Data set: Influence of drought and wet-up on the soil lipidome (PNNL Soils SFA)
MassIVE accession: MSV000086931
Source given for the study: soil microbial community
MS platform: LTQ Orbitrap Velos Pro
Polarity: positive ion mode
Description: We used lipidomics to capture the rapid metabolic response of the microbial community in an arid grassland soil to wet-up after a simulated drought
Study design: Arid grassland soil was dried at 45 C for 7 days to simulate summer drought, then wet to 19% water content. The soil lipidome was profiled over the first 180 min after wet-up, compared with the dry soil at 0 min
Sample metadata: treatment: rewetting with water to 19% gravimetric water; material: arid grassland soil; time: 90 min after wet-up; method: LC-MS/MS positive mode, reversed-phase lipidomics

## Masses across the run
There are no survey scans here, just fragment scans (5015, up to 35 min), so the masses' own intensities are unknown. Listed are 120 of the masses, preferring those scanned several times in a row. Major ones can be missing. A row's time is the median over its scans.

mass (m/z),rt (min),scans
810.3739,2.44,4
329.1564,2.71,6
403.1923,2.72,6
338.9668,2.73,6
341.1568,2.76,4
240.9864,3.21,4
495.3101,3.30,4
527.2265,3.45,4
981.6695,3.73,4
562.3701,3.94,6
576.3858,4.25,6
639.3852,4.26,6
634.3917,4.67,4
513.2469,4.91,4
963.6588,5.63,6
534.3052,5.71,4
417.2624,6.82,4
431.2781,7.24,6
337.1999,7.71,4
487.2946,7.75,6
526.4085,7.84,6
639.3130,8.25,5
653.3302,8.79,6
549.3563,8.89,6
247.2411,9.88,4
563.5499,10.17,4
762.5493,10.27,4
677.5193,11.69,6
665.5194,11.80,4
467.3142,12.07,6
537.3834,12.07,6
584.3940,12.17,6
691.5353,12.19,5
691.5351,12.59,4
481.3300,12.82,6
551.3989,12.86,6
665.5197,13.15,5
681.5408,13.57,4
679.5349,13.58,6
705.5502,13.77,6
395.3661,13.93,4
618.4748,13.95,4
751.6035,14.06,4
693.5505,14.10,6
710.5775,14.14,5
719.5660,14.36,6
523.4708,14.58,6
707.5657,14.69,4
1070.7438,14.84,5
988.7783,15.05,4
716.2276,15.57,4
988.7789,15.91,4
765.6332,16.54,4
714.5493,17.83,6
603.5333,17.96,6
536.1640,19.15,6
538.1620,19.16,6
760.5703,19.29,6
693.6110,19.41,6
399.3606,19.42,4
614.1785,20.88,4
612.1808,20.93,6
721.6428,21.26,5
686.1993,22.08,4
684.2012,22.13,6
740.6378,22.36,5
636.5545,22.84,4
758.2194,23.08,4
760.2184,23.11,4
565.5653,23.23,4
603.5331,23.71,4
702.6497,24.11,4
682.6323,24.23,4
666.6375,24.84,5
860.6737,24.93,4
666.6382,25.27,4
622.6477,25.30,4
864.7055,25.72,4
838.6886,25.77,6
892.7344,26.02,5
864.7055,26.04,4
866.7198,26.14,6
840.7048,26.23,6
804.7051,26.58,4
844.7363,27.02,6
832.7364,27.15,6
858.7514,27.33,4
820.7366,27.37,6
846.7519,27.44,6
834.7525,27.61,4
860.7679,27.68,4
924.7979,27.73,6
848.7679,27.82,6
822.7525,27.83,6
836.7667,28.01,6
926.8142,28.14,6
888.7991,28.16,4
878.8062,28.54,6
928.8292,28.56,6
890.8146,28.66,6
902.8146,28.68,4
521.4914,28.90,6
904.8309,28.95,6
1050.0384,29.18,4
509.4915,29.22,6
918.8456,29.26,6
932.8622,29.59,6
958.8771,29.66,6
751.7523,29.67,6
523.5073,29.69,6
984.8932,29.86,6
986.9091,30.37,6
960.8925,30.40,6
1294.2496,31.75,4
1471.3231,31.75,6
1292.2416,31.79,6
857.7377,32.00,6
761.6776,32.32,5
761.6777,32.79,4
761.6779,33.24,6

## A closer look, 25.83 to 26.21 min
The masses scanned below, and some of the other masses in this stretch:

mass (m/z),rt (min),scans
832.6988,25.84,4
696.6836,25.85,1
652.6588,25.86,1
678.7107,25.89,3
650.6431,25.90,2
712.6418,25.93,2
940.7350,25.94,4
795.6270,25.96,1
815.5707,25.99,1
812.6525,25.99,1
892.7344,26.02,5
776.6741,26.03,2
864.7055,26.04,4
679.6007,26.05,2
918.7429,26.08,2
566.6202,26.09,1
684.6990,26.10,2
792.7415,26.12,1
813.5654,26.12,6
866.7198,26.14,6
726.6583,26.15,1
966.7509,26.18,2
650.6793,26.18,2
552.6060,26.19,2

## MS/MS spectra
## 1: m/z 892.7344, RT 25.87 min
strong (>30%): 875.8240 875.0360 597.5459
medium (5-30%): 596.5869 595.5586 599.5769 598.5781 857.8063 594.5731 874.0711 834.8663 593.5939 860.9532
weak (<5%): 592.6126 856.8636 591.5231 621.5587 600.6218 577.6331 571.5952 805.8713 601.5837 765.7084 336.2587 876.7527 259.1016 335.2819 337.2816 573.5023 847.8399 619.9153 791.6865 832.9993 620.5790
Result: Best ion formula, uncertain: C57H98NO6+.

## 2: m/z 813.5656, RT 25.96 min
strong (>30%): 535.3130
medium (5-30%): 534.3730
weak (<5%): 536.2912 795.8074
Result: Best ion formula, uncertain: C53H73N4O3+. This scan alone may not settle the call.

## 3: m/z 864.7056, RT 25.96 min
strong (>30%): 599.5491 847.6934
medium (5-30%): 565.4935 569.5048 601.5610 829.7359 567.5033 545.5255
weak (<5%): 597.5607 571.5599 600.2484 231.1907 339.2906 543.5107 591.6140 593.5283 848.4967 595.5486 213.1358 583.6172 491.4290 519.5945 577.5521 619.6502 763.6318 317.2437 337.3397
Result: Best ion formula, uncertain: C55H94NO6+. Estimated probability 0.86.
Assigned peaks: 545.5255: C37H69O2+; 569.5048: C42H65+; 597.5607: C41H73O2+

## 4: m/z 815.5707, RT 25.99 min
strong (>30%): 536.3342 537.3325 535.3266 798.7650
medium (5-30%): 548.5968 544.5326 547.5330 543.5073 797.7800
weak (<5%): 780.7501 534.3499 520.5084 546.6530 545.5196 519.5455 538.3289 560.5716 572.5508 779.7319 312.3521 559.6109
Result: Best ion formula, uncertain: C53H73N4O3+. What was isolated is the M+2 isotope of that ion.

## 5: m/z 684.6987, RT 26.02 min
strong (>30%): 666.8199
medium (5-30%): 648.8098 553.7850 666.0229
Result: Reads as inorganic or metal-containing ion. Estimated probability 0.65.

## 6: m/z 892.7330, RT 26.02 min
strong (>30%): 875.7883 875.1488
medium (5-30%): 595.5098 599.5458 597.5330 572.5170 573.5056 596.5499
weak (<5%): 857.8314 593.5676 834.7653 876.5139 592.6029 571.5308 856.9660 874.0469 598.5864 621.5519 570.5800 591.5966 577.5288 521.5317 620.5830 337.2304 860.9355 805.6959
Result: The ion is C57H98NO6+. This scan alone may not settle the call. Some main peaks are unassigned, so the spectrum may be mixed.

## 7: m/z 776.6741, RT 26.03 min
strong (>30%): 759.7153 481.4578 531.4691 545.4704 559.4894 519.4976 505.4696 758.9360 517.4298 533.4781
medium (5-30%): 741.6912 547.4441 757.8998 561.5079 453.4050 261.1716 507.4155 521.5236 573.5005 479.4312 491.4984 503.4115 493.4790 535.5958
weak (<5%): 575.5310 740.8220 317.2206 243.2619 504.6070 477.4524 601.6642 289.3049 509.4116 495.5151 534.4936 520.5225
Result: Best ion formula, uncertain: C48H90NO6+.

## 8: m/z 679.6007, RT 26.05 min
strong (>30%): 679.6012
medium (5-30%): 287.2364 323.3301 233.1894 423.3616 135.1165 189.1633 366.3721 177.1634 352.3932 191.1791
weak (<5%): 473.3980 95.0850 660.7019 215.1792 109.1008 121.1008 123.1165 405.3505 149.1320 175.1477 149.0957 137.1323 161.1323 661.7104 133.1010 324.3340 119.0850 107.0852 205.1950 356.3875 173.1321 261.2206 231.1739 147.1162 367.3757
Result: [M+H]+ of C46H78O3; a weak lead is CCCCCCCCCCCCCCCC(=O)OC1CCC2(C)C(CCC3(C)C2C(=O)C=C2C4C(C)C(C)CCC4(C)CCC23C)C1(C)C or something close to it. Estimated probability 0.51.
Assigned peaks: 95.0850: C7H11+; 107.0852: C8H11+; 109.1008: C8H13+; 119.0850: C9H11+; 121.1008: C9H13+; 123.1165: C9H15+; 133.1010: C10H13+; 135.1165: C10H15+; 137.1323: C10H17+; 147.1162: C11H15+; 149.0957: C10H13O+; 149.1320: C11H17+; 161.1323: C12H17+; 173.1321: C13H17+; 175.1477: C13H19+; 177.1634: C13H21+; 189.1633: C14H21+; 191.1791: C14H23+; 205.1950: C15H25+; 215.1792: C16H23+; 231.1739: C16H23O+; 233.1894: C16H25O+; 261.2206: C18H29O+; 287.2364: C20H31O+; 323.3301: C22H43O+; 405.3505: C30H45+; 423.3616: C30H47O+; 473.3980: C31H53O3+; 679.6012: C46H79O3+ (precursor)

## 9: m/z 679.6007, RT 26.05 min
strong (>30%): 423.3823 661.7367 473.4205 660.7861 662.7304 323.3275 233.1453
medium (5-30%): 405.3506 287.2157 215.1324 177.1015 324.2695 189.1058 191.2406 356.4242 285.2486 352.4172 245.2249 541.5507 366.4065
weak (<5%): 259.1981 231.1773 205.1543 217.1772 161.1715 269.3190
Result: Best ion formula, uncertain: C46H79O3+. This scan alone may not settle the call.

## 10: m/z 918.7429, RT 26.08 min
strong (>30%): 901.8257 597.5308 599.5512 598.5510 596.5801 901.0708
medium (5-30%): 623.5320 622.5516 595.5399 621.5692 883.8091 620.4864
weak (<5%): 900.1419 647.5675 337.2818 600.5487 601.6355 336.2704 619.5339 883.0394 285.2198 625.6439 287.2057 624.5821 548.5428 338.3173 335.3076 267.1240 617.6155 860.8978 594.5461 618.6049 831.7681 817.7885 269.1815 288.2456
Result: Best ion formula, uncertain: C59H98NO6+. What was isolated is the M+2 isotope of that ion.

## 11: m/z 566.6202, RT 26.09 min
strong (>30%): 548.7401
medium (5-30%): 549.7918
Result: Reads as inorganic or metal-containing ion. Estimated probability 0.80.

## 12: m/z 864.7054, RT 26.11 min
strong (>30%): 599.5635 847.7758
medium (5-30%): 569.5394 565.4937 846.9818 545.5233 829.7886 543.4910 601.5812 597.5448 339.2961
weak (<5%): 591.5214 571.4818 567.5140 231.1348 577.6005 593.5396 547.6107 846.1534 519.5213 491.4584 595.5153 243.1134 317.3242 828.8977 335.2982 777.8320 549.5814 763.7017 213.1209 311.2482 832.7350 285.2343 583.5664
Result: Best ion formula, uncertain: C55H94NO6+. This scan alone may not settle the call.

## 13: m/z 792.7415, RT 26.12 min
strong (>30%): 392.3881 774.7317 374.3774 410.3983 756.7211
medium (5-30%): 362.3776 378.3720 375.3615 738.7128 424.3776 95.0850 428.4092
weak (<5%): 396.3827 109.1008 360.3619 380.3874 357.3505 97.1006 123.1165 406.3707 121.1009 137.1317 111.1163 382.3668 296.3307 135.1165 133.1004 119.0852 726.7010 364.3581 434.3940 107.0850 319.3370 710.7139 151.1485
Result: Tentatively the lipid Cer 50:2;O4 (C50H97NO5, [M+H]+). Estimated probability 0.69.
Assigned peaks: 95.0850: C7H11+; 109.1008: C8H13+; 357.3505: C26H45+; 360.3619: C25H46N+; 362.3776: C25H48N+; 374.3774: C26H48N+; 375.3615: C26H47O+; 378.3720: C25H48NO+; 380.3874: C25H50NO+; 392.3881: C26H50NO+; 396.3827: C25H50NO2+; 410.3983: C26H52NO2+; 424.3776: C26H50NO3+; 428.4092: C26H54NO3+; 738.7128: C50H92NO2+ (3 H2O lost); 756.7211: C50H94NO3+ (2 H2O lost); 774.7317: C50H96NO4+ (H2O lost)

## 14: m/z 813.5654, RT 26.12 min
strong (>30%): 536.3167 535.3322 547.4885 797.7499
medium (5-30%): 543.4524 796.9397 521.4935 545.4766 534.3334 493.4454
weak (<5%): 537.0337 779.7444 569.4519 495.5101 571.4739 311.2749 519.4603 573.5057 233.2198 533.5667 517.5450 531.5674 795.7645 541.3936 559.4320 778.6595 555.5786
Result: C53H73N4O3+; most likely C53H72N4O3 as [M+H]+. No structure assigned. This scan alone may not settle the call. Estimated probability 0.77.
Possible structures for C53H72N4O3 [M+H]+ (probability): C=CC1=C(C)C2=NC1=CC1=NC(=CC3=C(C)C4=C(O)CC(=C5NC(=C2)C(C)C5CCC(=O)OCC=C(C)CCCC(C)CCCC(C)CCCC(C)C)C4=N3)C(CC)=C1C 0.33; not listed 0.67
Assigned peaks: 493.4454: C29H57N4O2+; 536.3167: C39H40N2+•; 545.4766: C33H61N4O2+

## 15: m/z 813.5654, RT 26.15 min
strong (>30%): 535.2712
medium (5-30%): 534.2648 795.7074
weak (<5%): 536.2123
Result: Best ion formula, uncertain: C53H73N4O3+. This scan alone may not settle the call.

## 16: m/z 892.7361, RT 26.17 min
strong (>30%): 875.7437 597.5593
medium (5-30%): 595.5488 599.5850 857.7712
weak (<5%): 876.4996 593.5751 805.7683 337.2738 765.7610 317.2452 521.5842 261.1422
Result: Best ion formula, uncertain: C57H98NO6+. This scan alone may not settle the call.

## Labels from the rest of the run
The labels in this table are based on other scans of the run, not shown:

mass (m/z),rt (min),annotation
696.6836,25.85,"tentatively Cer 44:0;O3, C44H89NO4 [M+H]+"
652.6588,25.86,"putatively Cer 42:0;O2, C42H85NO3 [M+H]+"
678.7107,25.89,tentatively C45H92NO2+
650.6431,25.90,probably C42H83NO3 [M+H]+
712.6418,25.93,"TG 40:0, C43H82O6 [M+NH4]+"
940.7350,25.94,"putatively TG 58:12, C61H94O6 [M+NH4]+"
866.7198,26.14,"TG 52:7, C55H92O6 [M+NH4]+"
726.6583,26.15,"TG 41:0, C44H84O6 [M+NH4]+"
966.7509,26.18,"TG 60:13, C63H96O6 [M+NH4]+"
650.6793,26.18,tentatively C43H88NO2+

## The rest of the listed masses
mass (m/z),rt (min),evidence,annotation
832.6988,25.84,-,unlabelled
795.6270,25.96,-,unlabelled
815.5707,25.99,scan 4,perhaps an isotope peak of C53H73N4O3+
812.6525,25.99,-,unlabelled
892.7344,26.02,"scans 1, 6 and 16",tentatively C57H98NO6+
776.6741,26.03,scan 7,tentatively C48H90NO6+
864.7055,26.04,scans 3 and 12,tentatively C55H94NO6+
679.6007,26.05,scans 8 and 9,"tentatively CCCCCCCCCCCCCCCC(=O)OC1CCC2(C)C(CCC3(C)C2C(=O)C=C2C4C(C)C(C)CCC4(C)CCC23C)C1(C)C or an isomer, C46H78O3 [M+H]+"
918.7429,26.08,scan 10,perhaps an isotope peak of C59H98NO6+
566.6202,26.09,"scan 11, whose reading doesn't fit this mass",unlabelled
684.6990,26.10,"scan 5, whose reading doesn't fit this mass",unlabelled
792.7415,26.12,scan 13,"tentatively Cer 50:2;O4, C50H97NO5 [M+H]+"
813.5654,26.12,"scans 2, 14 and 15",probably C53H72N4O3 [M+H]+
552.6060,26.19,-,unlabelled